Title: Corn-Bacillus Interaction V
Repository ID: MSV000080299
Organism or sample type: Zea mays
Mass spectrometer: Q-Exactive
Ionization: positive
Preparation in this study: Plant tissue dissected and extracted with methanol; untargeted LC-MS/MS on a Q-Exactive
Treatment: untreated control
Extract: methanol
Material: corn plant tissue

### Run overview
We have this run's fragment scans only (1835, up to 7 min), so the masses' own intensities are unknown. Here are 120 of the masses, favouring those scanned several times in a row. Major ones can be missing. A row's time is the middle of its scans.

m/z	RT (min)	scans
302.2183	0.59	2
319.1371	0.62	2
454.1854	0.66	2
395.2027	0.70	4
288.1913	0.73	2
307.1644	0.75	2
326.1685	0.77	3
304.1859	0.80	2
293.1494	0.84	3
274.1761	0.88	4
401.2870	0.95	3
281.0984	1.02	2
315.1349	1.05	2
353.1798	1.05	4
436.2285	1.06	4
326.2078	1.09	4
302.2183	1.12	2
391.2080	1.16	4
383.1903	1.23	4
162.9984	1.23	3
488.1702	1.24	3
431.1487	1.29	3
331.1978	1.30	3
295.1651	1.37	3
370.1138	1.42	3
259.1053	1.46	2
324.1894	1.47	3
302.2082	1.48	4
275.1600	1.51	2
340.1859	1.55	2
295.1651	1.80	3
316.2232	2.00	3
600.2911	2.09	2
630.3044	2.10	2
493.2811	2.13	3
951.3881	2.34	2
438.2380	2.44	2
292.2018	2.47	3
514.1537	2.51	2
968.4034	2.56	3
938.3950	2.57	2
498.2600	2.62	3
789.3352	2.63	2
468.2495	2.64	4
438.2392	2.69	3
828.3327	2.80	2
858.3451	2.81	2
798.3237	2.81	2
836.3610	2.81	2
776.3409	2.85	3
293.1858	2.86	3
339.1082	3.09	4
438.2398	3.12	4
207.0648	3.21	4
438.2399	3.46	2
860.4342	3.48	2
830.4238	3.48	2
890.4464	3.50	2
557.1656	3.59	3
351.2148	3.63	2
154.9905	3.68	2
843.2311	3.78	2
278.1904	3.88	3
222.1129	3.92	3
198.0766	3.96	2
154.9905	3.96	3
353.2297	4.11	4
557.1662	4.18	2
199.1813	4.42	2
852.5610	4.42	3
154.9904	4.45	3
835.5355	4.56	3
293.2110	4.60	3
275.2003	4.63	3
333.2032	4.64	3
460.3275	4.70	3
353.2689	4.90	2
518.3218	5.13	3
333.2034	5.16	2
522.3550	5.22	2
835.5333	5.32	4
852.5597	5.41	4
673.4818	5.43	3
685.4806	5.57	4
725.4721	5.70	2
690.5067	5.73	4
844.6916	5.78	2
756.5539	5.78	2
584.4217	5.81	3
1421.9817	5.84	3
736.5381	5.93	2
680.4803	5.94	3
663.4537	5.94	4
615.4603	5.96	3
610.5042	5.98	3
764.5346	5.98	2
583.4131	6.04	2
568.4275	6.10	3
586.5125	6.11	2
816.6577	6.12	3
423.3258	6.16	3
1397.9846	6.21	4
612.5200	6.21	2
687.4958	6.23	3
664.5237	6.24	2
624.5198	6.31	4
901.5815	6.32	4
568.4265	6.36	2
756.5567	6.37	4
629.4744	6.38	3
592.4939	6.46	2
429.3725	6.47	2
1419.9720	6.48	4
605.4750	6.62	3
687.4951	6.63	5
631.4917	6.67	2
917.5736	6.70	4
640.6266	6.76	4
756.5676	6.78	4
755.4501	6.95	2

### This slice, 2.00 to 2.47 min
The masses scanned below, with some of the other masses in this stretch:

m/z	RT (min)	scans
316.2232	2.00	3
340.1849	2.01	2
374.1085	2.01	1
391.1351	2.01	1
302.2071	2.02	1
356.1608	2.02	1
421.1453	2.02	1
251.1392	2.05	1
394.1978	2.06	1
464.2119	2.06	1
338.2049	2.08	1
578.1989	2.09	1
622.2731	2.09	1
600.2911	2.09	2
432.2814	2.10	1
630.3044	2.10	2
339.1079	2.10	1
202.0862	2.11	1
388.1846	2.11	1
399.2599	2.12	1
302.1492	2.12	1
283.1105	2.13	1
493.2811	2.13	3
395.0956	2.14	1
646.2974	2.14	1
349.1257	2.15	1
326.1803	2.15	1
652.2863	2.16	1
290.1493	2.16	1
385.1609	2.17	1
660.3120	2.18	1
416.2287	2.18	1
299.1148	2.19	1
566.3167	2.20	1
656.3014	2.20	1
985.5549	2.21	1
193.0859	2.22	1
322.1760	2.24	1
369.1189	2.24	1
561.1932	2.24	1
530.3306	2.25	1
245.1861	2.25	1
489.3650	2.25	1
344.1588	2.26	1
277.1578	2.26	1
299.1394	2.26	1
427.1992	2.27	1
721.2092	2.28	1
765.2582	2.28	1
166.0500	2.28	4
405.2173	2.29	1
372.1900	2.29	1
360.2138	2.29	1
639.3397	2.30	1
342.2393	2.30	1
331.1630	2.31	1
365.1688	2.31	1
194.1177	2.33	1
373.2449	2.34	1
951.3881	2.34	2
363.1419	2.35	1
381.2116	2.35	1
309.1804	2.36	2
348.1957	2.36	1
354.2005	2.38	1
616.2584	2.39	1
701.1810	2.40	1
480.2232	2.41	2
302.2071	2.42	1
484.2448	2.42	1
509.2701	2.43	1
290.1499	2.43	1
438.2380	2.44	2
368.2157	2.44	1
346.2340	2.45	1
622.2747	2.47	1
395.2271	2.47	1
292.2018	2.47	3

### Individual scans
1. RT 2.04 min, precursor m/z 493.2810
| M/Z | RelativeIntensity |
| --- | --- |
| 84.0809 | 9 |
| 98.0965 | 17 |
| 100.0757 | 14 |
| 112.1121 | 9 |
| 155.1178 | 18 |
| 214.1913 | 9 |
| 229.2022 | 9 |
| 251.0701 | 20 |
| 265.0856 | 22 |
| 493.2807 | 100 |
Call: Ion C28H37N4O4+, likely [M+H]+ of C28H36N4O4; structure open. Estimated probability 0.98.
Candidates for C28H36N4O4 [M+H]+, with the chance of each:
  O=C1C2c3cc(ccc3OC2c2ccc(O)cc2)C2CC(O)=NCCCN1CCCCNCCCN2 0.28
  O=C1CC2NCCCNCCCCN(CCCN1)C(=O)C=Cc1ccc(O)c(c1)Oc1ccc2cc1 0.17
  O=C1CC2NCCCCNCCCN(CCCN1)C(=O)C1c3cc2ccc3OC1c1ccc(O)cc1 0.05
  O=C1CC2NCCCNCCCCN(CCCN1)C(=O)C1c3c(cccc32)OC1c1ccc(O)cc1 0.04
  not listed 0.46
Annotated peaks:
  84.0809 C5H10N+
  98.0965 C6H12N+
  100.0757 C5H10NO+
  112.1121 C7H14N+
  155.1178 C8H15N2O+
  214.1913 C11H24N3O+
  229.2022 C11H25N4O+
  251.0701 C16H11O3+
  265.0856 C17H13O3+
  493.2807 C28H37N4O4+ (precursor)

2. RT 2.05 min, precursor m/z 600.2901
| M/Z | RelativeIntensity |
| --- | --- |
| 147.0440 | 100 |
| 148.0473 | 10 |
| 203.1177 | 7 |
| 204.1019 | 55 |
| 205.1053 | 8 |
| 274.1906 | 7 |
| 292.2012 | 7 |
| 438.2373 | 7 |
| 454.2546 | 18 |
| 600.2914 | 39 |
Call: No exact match. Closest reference: Dicoumaroyl Spermidine, O=C(C=Cc1ccc(O)cc1)NCCCCNCCCNC(=O)C=Cc1ccc(O)cc1 ([M+H]+ 438.2387), shifted by +162.0528 (+C6H10O5). (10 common, 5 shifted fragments) Ion C31H42N3O9+, neutral C31H41N3O9. Probably a hexose added (glycoside); the site is not known. The link is tentative.
Annotated peaks:
  147.0440 C9H7O2+
  203.1177 C12H15N2O+
  204.1019 C12H14NO2+
  274.1906 C16H24N3O+
  292.2012 C16H26N3O2+
  438.2373 C25H32N3O4+
  454.2546 C22H36N3O7+
  600.2914 C31H42N3O9+ (precursor)

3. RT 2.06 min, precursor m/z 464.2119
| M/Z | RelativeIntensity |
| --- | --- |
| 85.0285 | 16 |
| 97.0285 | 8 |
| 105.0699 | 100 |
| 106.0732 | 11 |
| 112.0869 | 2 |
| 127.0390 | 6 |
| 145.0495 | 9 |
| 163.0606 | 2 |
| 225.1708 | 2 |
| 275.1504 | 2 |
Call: Ion C20H34NO11+, likely [M+NH4]+ of C20H30O11; structure open. Estimated probability 1.00. Likely class: Organooxygen compounds.
Candidates for C20H30O11 [M+NH4]+, with the chance of each:
  CC(OC1OC(COC2OC(CO)C(O)C(O)C2O)C(O)C(O)C1O)c1ccccc1 0.10
  not listed 0.90
Annotated peaks:
  85.0285 C4H5O2+
  97.0285 C5H5O2+
  105.0699 C8H9+
  127.0390 C6H7O3+
  145.0495 C6H9O4+

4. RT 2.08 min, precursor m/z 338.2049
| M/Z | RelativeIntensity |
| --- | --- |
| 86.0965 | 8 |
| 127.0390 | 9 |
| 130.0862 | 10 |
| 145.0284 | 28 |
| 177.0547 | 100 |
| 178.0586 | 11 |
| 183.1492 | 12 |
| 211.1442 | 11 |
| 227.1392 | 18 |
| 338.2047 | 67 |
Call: Ion C15H29N3NaO4+, likely [M+Na]+ of C15H29N3O4; structure open. This ion alone may not settle the call. Estimated probability 0.92.
Annotated peaks:
  86.0965 C5H12N+
  127.0390 C6H7O3+
  130.0862 C6H12NO2+
  145.0284 C9H5O2+
  177.0547 C10H9O3+
  183.1492 C10H19N2O+
  338.2047 C15H29N3NaO4+ (precursor)

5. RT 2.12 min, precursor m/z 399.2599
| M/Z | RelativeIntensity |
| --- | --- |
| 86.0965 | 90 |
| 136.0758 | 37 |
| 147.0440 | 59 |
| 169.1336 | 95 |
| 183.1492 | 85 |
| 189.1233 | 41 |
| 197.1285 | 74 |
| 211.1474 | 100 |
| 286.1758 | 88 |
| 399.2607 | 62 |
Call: Ion C19H35N4O5+, likely [M+H]+ of C19H34N4O5; structure open. Estimated probability 1.00. Likely class: Polypeptides.
Candidates for C19H34N4O5 [M+H]+, with the chance of each:
  CCC(C)C(N)C(=O)N1CCCC1C(=O)NC(C(=O)NC(C)C(=O)O)C(C)C (in silico) 0.07
  CC(C)CC(N)C(=O)N1CCCC1C(=O)NC(C(=O)NC(C)C(=O)O)C(C)C (in silico) 0.06
  not listed 0.87
Annotated peaks:
  86.0965 C5H12N+
  136.0758 C8H10NO+
  147.0440 C9H7O2+
  169.1336 C9H17N2O+
  183.1492 C10H19N2O+
  189.1233 C8H17N2O3+
  197.1285 C10H17N2O2+
  211.1474 C16H19+
  286.1758 C13H24N3O4+
  399.2607 C19H35N4O5+ (precursor)

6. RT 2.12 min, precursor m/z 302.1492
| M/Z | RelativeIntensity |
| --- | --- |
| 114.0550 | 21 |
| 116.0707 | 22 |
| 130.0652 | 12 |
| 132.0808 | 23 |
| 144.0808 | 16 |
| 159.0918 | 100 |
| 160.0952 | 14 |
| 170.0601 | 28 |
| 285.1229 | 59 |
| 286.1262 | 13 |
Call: Tentative: trp-pro (C16H19N3O3, [M+H]+), C1CCN(C(=O)C(N)Cc2c[nH]c3ccccc23)C1C(=O)O, or a close isomer.
Annotated peaks:
  132.0808 C9H10N+
  144.0808 C10H10N+
  159.0918 C10H11N2+
  170.0601 C11H8NO+
  285.1229 C16H17N2O3+ loss of NH3

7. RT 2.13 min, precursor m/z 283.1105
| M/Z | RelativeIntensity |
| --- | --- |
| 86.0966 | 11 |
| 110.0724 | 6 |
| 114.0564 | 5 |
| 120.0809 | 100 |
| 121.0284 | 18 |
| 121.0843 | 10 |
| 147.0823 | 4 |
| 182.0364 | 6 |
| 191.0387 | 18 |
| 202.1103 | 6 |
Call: Small ions: 120.0809 C8H10N+, 86.0966 C5H12N+. Commonly read as 120.0809 (phenylalanine immonium), though other structures fit.

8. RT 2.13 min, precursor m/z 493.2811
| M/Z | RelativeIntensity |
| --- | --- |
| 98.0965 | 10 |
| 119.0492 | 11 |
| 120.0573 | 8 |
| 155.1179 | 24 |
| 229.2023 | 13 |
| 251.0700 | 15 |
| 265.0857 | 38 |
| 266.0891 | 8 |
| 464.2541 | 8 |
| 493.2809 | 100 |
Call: [M+H]+ of C28H36N4O4; a weak lead is O=C1C2c3cc(ccc3OC2c2ccc(O)cc2)C2CC(O)=NCCCN1CCCCNCCCN2 or something close to it. Estimated probability 0.52. Likely class: 2-arylbenzofuran flavonoids.
Candidates for C28H36N4O4 [M+H]+, with the chance of each:
  O=C1C2c3cc(ccc3OC2c2ccc(O)cc2)C2CC(O)=NCCCN1CCCCNCCCN2 0.35
  O=C1CC2NCCCNCCCCN(CCCN1)C(=O)C=Cc1ccc(O)c(c1)Oc1ccc2cc1 0.12
  O=C1CC2NCCCNCCCCN(CCCN1)C(=O)C1c3c(cccc32)OC1c1ccc(O)cc1 0.11
  O=C1CC2NCCCCNCCCN(CCCN1)C(=O)C1c3cc2ccc3OC1c1ccc(O)cc1 0.06
  not listed 0.36
Annotated peaks:
  98.0965 C6H12N+
  119.0492 C8H7O+
  120.0573 C8H8O+•
  155.1179 C8H15N2O+
  229.2023 C11H25N4O+
  251.0700 C16H11O3+
  265.0857 C17H13O3+
  464.2541 C27H34N3O4+ loss of CH3N
  493.2809 C28H37N4O4+ (precursor)

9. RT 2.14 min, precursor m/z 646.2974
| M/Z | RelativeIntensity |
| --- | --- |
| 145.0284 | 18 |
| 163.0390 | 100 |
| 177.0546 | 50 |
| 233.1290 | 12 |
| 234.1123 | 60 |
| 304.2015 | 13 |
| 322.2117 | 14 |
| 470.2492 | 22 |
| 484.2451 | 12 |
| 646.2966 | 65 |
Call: Ion C32H44N3O11+, likely [M+H]+ of C32H43N3O11; structure open. Estimated probability 0.99.
Annotated peaks:
  145.0284 C9H5O2+
  163.0390 C9H7O3+
  177.0546 C10H9O3+
  233.1290 C13H17N2O2+
  234.1123 C13H16NO3+
  304.2015 C17H26N3O2+
  322.2117 C17H28N3O3+
  470.2492 C22H36N3O8+
  484.2451 C26H34N3O6+
  646.2966 C32H44N3O11+ (precursor)

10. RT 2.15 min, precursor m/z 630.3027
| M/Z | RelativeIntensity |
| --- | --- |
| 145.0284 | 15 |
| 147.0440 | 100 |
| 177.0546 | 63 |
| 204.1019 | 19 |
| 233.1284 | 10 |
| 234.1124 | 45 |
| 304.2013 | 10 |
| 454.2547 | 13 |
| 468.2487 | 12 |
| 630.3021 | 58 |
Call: Ion C32H44N3O10+, likely [M+H]+ of C32H43N3O10; structure open. Estimated probability 1.00.
Annotated peaks:
  145.0284 C9H5O2+
  147.0440 C9H7O2+
  177.0546 C10H9O3+
  204.1019 C12H14NO2+
  233.1284 C13H17N2O2+
  234.1124 C13H16NO3+
  304.2013 C17H26N3O2+
  454.2547 C22H36N3O7+
  468.2487 C26H34N3O5+
  630.3021 C32H44N3O10+ (precursor)

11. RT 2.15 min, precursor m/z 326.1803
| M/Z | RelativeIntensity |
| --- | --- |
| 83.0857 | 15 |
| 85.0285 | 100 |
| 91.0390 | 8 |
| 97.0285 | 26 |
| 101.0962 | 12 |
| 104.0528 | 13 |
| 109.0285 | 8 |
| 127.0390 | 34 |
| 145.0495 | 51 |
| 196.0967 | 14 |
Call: Ion C13H28NO8+, likely [M+NH4]+ of C13H24O8; structure open. Estimated probability 0.95. Likely class: Fatty Acyls.
Annotated peaks:
  83.0857 C6H11+
  85.0285 C4H5O2+
  91.0390 C3H7O3+
  97.0285 C5H5O2+
  101.0962 C6H13O+
  109.0285 C6H5O2+
  127.0390 C6H7O3+
  145.0495 C6H9O4+
  196.0967 C10H14NO3+

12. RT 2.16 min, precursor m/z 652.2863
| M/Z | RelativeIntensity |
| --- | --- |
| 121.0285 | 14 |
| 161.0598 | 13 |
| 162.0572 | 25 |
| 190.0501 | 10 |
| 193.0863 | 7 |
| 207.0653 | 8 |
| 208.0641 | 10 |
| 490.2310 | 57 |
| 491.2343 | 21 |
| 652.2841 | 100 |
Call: Elutes with scan 10, and the two masses fit one molecule, C32H43N3O10, as [M+H]+ there and [M+Na]+ here. That would make the ion C32H43N3NaO10+.
Annotated peaks:
  121.0285 C7H5O2+
  161.0598 C10H9O2+
  190.0501 C10H8NO3+
  193.0863 C11H13O3+
  207.0653 C11H11O4+
  208.0641 C13H8N2O+•
  490.2310 C26H33N3NaO5+
  652.2841 C32H43N3NaO10+ (precursor)

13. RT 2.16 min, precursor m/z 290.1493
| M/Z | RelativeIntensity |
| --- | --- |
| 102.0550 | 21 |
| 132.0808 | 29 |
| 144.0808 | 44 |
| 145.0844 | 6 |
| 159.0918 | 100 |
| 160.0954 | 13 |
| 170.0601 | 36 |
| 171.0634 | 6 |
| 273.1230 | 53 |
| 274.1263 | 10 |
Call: Ion C15H20N3O3+, likely [M+H]+ of C15H19N3O3; structure open. Estimated probability 0.99. Likely class: Carboxylic acids and derivatives.
Candidates for C15H19N3O3 [M+H]+, with the chance of each:
  CC(C)(NC(=O)C(N)Cc1c[nH]c2ccccc12)C(=O)O 0.21
  COC(=O)C(C)NC(=O)C(N)Cc1c[nH]c2ccccc12 0.07
  not listed 0.72
Annotated peaks:
  102.0550 C4H8NO2+
  132.0808 C9H10N+
  144.0808 C10H10N+
  159.0918 C10H11N2+
  170.0601 C11H8NO+
  273.1230 C15H17N2O3+ loss of NH3

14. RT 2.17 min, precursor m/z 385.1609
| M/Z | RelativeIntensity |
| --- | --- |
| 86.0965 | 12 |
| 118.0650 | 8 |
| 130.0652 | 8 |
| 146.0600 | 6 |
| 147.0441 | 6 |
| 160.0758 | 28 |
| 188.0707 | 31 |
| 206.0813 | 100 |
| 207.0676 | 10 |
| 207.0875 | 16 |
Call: Ion C17H25N2O8+, likely [M+NH4]+ of C17H21NO8; structure open. Estimated probability 0.96. Likely class: Indoles and derivatives.
Candidates for C17H21NO8 [M+NH4]+, with the chance of each:
  O=C(O)C(Cc1c[nH]c2ccccc12)OC1OC(CO)C(O)C(O)C1O (in silico) 0.12
  not listed 0.88
Annotated peaks:
  86.0965 C5H12N+
  118.0650 C8H8N+
  130.0652 C9H8N+
  146.0600 C9H8NO+
  147.0441 C9H7O2+
  160.0758 C10H10NO+
  188.0707 C11H10NO2+
  206.0813 C11H12NO3+
  207.0676 C14H9NO+•

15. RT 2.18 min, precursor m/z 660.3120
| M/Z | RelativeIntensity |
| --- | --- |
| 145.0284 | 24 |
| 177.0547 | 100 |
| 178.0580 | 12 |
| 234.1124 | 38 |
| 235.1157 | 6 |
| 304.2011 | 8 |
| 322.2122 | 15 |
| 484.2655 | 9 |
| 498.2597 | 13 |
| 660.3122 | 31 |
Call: Ion C33H46N3O11+, likely [M+H]+ of C33H45N3O11; structure open. Estimated probability 1.00.
Candidates for C33H45N3O11 [M+H]+, with the chance of each:
  COc1cc(C=CC(=O)NCCCNCCCCNC(=O)C=Cc2ccc(OC3OC(CO)C(O)C(O)C3O)c(OC)c2)ccc1O (in silico) 0.06
  COc1cc(C=CC(=O)NCCCCNCCCNC(=O)C=Cc2ccc(OC3OC(CO)C(O)C(O)C3O)c(OC)c2)ccc1O (in silico) 0.04
  not listed 0.90
Annotated peaks:
  145.0284 C9H5O2+
  177.0547 C10H9O3+
  234.1124 C13H16NO3+
  304.2011 C17H26N3O2+
  322.2122 C17H28N3O3+
  484.2655 C23H38N3O8+
  498.2597 C27H36N3O6+
  660.3122 C33H46N3O11+ (precursor)

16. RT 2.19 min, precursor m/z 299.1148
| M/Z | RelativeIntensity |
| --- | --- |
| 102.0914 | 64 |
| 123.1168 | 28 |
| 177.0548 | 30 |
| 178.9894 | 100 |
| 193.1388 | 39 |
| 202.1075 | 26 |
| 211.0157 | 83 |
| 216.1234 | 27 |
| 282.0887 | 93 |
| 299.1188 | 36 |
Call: Ion C14H20ClN2O3+, likely [M+H]+ of C14H19ClN2O3; structure open. Estimated probability 0.84.
Candidates for C14H19ClN2O3 [M+H]+, with the chance of each:
  COc1cc(C=CC(=O)NCCCCN)cc(Cl)c1O (in silico) 0.11
  COc1ccc(C=CC(=O)NCCCCN)c(Cl)c1O (in silico) 0.04
  not listed 0.85
Annotated peaks:
  102.0914 C5H12NO+
  123.1168 C9H15+
  177.0548 C10H9O3+
  211.0157 C10H8ClO3+ loss of C4H12N2
  282.0887 C14H17ClNO3+ loss of NH3
  299.1188 C14H20ClN2O3+ (precursor)

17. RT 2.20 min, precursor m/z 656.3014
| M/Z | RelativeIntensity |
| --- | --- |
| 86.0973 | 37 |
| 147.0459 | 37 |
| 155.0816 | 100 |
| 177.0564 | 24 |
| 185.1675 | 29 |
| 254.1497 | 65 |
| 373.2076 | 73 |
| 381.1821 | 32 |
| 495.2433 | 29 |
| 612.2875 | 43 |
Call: Small ions: 86.0973 C5H12N+. Commonly read as 86.0973 (leucine or isoleucine immonium), though other structures fit.

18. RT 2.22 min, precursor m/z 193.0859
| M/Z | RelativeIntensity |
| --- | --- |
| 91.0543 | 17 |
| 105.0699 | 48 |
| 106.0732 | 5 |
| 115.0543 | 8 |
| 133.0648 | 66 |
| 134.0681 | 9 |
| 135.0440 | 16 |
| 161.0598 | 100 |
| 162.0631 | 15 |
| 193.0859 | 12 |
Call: Ion formula C11H13O3+; adduct and structure open. Estimated probability 1.00. Likely class: Phenols. May be an in-source fragment.
Annotated peaks:
  91.0543 C7H7+
  105.0699 C8H9+ loss of C3H4O3
  115.0543 C9H7+ loss of C2H6O3
  133.0648 C9H9O+ loss of C2H4O2
  135.0440 C8H7O2+ loss of C3H6O
  161.0598 C10H9O2+ loss of CH4O
  193.0859 C11H13O3+ (precursor)

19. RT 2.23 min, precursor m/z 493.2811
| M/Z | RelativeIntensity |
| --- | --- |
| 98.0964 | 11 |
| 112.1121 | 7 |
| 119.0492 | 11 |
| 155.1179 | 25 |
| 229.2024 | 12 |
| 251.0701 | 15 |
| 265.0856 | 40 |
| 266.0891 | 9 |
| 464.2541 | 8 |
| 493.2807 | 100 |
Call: [M+H]+ of C28H36N4O4; a weak lead is O=C1C2c3cc(ccc3OC2c2ccc(O)cc2)C2CC(O)=NCCCN1CCCCNCCCN2 or something close to it. Estimated probability 0.52. Likely class: 2-arylbenzofuran flavonoids.
Candidates for C28H36N4O4 [M+H]+, with the chance of each:
  O=C1C2c3cc(ccc3OC2c2ccc(O)cc2)C2CC(O)=NCCCN1CCCCNCCCN2 0.35
  O=C1CC2NCCCNCCCCN(CCCN1)C(=O)C=Cc1ccc(O)c(c1)Oc1ccc2cc1 0.12
  O=C1CC2NCCCNCCCCN(CCCN1)C(=O)C1c3c(cccc32)OC1c1ccc(O)cc1 0.11
  O=C1CC2NCCCCNCCCN(CCCN1)C(=O)C1c3cc2ccc3OC1c1ccc(O)cc1 0.06
  not listed 0.36
Annotated peaks:
  98.0964 C6H12N+
  112.1121 C7H14N+
  119.0492 C8H7O+
  155.1179 C8H15N2O+
  229.2024 C11H25N4O+
  251.0701 C16H11O3+
  265.0856 C17H13O3+
  464.2541 C27H34N3O4+ loss of CH3N
  493.2807 C28H37N4O4+ (precursor)

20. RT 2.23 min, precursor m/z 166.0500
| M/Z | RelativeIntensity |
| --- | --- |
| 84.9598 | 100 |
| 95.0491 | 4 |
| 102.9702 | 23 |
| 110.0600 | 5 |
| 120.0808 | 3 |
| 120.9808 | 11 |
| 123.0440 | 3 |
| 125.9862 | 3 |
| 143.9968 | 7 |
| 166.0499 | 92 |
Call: Reads as calcium adduct ion (CaC2H12N3O3+). Estimated probability 0.59.

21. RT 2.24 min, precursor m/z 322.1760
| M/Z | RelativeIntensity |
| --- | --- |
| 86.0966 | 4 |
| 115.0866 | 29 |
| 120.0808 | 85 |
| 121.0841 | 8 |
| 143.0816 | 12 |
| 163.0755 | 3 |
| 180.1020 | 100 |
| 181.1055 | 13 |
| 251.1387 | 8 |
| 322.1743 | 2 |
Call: Ion C16H24N3O4+, likely [M+H]+ of C16H23N3O4; structure open. Estimated probability 0.98.
Candidates for C16H23N3O4 [M+H]+, with the chance of each:
  COC(=O)C(Cc1ccccc1)NC(=O)C(C)NC(=O)C(C)N (in silico) 0.21
  not listed 0.79
Annotated peaks:
  86.0966 C5H12N+
  115.0866 C5H11N2O+
  120.0808 C8H10N+
  143.0816 C6H11N2O2+
  180.1020 C10H14NO2+
  251.1387 C13H19N2O3+ loss of C3H5NO
  322.1743 C16H24N3O4+ (precursor)

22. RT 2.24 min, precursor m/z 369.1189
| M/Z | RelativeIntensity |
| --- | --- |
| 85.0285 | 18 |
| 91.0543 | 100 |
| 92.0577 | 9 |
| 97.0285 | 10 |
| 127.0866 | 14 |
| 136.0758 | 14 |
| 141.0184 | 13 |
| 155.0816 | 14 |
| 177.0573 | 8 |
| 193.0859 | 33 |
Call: Ion formula C17H21O9+; adduct and structure open. Estimated probability 0.98. Likely class: Organooxygen compounds.
Annotated peaks:
  85.0285 C4H5O2+
  91.0543 C7H7+
  97.0285 C5H5O2+
  141.0184 C6H5O4+
  193.0859 C11H13O3+

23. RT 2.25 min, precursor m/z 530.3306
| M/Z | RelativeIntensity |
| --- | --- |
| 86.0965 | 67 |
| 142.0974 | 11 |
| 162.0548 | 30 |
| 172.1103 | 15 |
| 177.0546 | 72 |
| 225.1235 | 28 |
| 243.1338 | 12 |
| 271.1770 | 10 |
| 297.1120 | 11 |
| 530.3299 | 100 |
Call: Small ions: 86.0965 C5H12N+. Commonly read as 86.0965 (leucine or isoleucine immonium), though other structures fit.

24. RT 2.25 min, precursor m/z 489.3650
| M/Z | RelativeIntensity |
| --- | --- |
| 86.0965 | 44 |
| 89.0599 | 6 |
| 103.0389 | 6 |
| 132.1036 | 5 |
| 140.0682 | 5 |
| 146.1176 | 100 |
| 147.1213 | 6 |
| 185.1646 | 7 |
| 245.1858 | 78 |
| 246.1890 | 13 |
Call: Ion formula C24H49N4O6+; adduct and structure open. Estimated probability 0.99. Likely class: Carboxylic acids and derivatives.
Annotated peaks:
  86.0965 C5H12N+
  103.0389 C4H7O3+
  146.1176 C7H16NO2+
  185.1646 C10H21N2O+
  245.1858 C12H25N2O3+

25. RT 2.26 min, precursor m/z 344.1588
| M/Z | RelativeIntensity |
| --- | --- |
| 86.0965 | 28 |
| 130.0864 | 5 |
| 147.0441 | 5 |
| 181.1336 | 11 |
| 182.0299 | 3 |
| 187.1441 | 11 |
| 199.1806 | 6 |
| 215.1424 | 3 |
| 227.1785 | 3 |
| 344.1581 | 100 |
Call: Comes out with scan 21, and the two masses fit one molecule, C16H23N3O4, as [M+H]+ there and [M+Na]+ here. So this ion is probably C16H23N3NaO4+.
Annotated peaks:
  86.0965 C5H12N+
  130.0864 C6H12NO2+
  147.0441 C9H7O2+
  181.1336 C10H17N2O+
  187.1441 C9H19N2O2+
  215.1424 C15H19O+
  344.1581 C16H23N3NaO4+ (precursor)

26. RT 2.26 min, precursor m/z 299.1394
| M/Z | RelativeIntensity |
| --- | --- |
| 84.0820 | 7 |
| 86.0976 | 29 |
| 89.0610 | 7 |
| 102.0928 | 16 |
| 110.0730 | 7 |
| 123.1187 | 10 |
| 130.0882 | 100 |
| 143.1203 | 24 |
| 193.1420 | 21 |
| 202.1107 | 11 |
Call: Small ions: 86.0976 C5H12N+, 84.0820 C5H10N+. Commonly read as 86.0976 (leucine or isoleucine immonium), though other structures fit.

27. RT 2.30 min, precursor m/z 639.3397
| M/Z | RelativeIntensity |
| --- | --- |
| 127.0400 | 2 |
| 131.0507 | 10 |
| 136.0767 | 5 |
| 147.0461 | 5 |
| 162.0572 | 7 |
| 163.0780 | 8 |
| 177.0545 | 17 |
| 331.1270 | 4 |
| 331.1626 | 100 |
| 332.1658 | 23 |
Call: Ion C32H48N4NaO8+, likely [2M+Na]+ of C16H24N2O4; structure open. This ion alone may not settle the call. Estimated probability 0.83.
Annotated peaks:
  136.0767 C8H10NO+
  177.0545 C10H9O3+

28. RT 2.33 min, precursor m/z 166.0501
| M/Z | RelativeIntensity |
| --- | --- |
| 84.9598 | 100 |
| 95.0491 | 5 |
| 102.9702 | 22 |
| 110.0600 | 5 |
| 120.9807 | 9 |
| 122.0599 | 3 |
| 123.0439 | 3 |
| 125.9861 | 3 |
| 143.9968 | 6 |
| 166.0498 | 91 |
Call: Reads as calcium adduct ion (CaC2H12N3O3+). Estimated probability 0.59.

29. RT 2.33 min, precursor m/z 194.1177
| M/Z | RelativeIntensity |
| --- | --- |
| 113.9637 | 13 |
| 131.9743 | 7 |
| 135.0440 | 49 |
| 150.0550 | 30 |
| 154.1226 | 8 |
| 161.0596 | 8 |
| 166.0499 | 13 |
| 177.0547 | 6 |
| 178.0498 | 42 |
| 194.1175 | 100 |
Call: Ion C11H16NO2+, likely [M+H]+ of C11H15NO2; structure open. Estimated probability 0.71.
Annotated peaks:
  135.0440 C8H7O2+ loss of C3H9N
  150.0550 C8H8NO2+ loss of C3H8
  194.1175 C11H16NO2+ (precursor)

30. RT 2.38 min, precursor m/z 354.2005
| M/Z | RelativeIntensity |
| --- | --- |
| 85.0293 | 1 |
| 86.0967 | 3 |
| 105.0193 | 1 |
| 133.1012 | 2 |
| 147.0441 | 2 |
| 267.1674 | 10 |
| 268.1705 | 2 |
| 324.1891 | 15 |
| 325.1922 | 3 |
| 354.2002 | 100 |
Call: Ion C15H29N3NaO5+, likely [M+Na]+ of C15H29N3O5; structure open. This ion alone may not settle the call. Estimated probability 0.93.
Annotated peaks:
  85.0293 C4H5O2+
  86.0967 C5H12N+
  105.0193 C3H5O4+
  133.1012 C10H13+
  147.0441 C9H7O2+
  267.1674 C12H24N2NaO3+ loss of C3H5NO2
  324.1891 C14H27N3NaO4+ loss of CH2O
  354.2002 C15H29N3NaO5+ (precursor)

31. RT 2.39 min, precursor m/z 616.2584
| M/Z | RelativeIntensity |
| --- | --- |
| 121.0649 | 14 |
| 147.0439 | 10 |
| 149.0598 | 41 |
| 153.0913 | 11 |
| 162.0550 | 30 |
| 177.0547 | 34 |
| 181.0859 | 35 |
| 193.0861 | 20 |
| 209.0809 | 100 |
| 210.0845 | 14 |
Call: Ion formula C28H42NO14+; adduct and structure open. Estimated probability 1.00.
Annotated peaks:
  121.0649 C8H9O+
  147.0439 C9H7O2+
  149.0598 C9H9O2+
  153.0913 C9H13O2+
  162.0550 C9H8NO2+
  177.0547 C10H9O3+
  181.0859 C10H13O3+
  193.0861 C11H13O3+
  209.0809 C11H13O4+

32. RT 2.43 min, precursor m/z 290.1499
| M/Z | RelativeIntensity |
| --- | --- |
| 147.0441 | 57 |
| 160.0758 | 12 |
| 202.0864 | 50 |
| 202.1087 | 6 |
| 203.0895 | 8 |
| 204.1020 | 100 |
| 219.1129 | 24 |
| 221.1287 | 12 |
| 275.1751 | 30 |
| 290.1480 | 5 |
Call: Ion C15H20N3O3+, likely [M+H]+ of C15H19N3O3; structure open. Estimated probability 0.80.
Annotated peaks:
  147.0441 C9H7O2+
  160.0758 C10H10NO+
  202.0864 C12H12NO2+ loss of C3H8N2O
  204.1020 C12H14NO2+ loss of C3H6N2O
  219.1129 C12H15N2O2+ loss of C3H5NO
  221.1287 C12H17N2O2+ loss of C3H3NO
  290.1480 C15H20N3O3+ (precursor)

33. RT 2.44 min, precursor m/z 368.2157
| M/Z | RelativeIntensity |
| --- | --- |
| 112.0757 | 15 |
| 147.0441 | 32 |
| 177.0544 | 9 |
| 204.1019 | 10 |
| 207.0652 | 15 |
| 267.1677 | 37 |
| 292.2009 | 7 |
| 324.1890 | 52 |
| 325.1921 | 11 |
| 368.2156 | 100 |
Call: Ion C16H31N3NaO5+, likely [M+Na]+ of C16H31N3O5; structure open. Estimated probability 0.91.
Annotated peaks:
  112.0757 C6H10NO+
  147.0441 C9H7O2+
  177.0544 C10H9O3+
  267.1677 C12H24N2NaO3+
  324.1890 C14H27N3NaO4+ loss of C2H4O
  368.2156 C16H31N3NaO5+ (precursor)

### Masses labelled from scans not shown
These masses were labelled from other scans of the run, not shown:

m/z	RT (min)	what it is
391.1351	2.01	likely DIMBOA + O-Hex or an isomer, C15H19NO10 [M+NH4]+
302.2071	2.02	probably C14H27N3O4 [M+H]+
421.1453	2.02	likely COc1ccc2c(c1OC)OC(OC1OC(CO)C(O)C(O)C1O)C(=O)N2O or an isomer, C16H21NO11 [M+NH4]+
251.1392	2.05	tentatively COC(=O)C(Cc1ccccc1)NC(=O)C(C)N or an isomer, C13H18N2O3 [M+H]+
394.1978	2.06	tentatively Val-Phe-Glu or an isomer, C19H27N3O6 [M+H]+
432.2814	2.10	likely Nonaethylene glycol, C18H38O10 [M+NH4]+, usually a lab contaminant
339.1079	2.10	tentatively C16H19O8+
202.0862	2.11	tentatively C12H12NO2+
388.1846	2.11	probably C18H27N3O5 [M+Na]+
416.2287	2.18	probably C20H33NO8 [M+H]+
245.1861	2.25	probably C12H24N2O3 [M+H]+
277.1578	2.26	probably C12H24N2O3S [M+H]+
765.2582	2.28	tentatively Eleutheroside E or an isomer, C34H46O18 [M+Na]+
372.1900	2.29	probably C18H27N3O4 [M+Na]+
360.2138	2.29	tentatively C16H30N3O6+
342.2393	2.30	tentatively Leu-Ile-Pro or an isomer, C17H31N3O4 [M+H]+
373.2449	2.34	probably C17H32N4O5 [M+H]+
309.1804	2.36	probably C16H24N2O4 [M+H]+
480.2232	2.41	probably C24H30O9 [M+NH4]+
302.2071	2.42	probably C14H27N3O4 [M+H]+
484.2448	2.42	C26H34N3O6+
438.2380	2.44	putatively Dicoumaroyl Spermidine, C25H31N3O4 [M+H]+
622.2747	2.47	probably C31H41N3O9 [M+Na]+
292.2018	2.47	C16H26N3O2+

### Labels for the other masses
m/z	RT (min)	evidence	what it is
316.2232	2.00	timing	probably [M+H]+ of the molecule that gives 338.2049 (C15H29N3O4)
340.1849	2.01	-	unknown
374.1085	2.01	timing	probably [M+H]+ of the molecule that gives 391.1351 (likely DIMBOA + O-Hex or an isomer)
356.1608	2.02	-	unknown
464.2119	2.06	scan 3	probably C20H30O11 [M+NH4]+
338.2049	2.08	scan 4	probably C15H29N3O4 [M+Na]+
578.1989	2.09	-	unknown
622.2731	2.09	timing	probably [M+Na]+ of the molecule that gives 600.2911 (C31H41N3O9)
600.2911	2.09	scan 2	probably C31H41N3O9 [M+H]+
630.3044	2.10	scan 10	probably C32H43N3O10 [M+H]+
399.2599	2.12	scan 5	probably C19H34N4O5 [M+H]+
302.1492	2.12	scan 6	tentatively trp-pro or an isomer, C16H19N3O3 [M+H]+
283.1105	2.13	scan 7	unknown
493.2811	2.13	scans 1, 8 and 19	tentatively O=C1C2c3cc(ccc3OC2c2ccc(O)cc2)C2CC(O)=NCCCN1CCCCNCCCN2 or an isomer, C28H36N4O4 [M+H]+
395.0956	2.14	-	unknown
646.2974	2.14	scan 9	probably C32H43N3O11 [M+H]+
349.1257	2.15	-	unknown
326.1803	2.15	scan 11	probably C13H24O8 [M+NH4]+
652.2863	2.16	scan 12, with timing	probably [M+Na]+ of the molecule that gives 630.3044 (C32H43N3O10)
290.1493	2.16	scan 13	probably C15H19N3O3 [M+H]+
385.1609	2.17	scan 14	probably C17H21NO8 [M+NH4]+
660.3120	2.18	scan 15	probably C33H45N3O11 [M+H]+
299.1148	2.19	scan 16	probably C14H19ClN2O3 [M+H]+
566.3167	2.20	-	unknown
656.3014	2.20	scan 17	unknown
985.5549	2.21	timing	probably [2M+H]+ of the molecule that gives 493.2811 (C28H36N4O4)
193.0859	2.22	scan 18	C11H13O3+
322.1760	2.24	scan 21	probably C16H23N3O4 [M+H]+
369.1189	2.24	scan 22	C17H21O9+
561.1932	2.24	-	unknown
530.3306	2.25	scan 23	unknown
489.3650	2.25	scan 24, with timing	probably [2M+H]+ of the molecule that gives 245.1861 (C12H24N2O3)
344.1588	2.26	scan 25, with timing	probably [M+Na]+ of the molecule that gives 322.1760 (C16H23N3O4)
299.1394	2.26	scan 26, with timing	probably [M+Na]+ of the molecule that gives 277.1578 (C12H24N2O3S)
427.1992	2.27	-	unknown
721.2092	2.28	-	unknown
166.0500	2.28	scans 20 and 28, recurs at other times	probably a calcium adduct ion (perhaps background, or a peak's tail)
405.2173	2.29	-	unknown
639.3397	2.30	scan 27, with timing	probably [2M+Na]+ of the molecule that gives 309.1804 (C16H24N2O4)
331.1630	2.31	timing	probably [M+Na]+ of the molecule that gives 309.1804 (C16H24N2O4)
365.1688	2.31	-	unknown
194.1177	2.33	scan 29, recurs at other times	probably C11H15NO2 [M+H]+ (perhaps background, or a peak's tail)
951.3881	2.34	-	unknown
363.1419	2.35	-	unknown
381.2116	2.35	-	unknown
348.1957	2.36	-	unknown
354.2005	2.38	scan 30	probably C15H29N3O5 [M+Na]+
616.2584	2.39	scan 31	C28H42NO14+
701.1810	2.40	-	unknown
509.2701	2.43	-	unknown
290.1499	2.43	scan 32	probably C15H19N3O3 [M+H]+
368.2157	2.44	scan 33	probably C16H31N3O5 [M+Na]+
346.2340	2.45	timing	probably [M+H]+ of the molecule that gives 368.2157 (C16H31N3O5)
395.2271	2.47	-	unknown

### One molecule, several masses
- At 2.01 min, 2 masses probably come from one molecule, likely DIMBOA + O-Hex or an isomer (C15H19NO10): 391.1351 [M+NH4]+ and 374.1085 [M+H]+.
- At 2.08 min, 2 masses probably come from one molecule, C15H29N3O4: 338.2049 [M+Na]+ and 316.2232 [M+H]+.
- At 2.09 min, 2 masses probably come from one molecule, C31H41N3O9: 600.2911 [M+H]+ and 622.2731 [M+Na]+.
- At 2.10 min, 2 masses probably come from one molecule, C32H43N3O10: 630.3044 [M+H]+ and 652.2863 [M+Na]+.
- At 2.13 min, 2 masses probably come from one molecule, tentatively O=C1C2c3cc(ccc3OC2c2ccc(O)cc2)C2CC(O)=NCCCN1CCCCNCCCN2 or an isomer (C28H36N4O4): 493.2811 [M+H]+ and 985.5549 [2M+H]+.
- At 2.24 min, 2 masses probably come from one molecule, C16H23N3O4: 322.1760 [M+H]+ and 344.1588 [M+Na]+.
- At 2.25 min, 2 masses probably come from one molecule, C12H24N2O3: 245.1861 [M+H]+ and 489.3650 [2M+H]+.
- At 2.26 min, 2 masses probably come from one molecule, C12H24N2O3S: 277.1578 [M+H]+ and 299.1394 [M+Na]+.
- At 2.36 min, 3 masses probably come from one molecule, C16H24N2O4: 309.1804 [M+H]+, 331.1630 [M+Na]+ and 639.3397 [2M+Na]+.
- At 2.44 min, 2 masses probably come from one molecule, C16H31N3O5: 368.2157 [M+Na]+ and 346.2340 [M+H]+.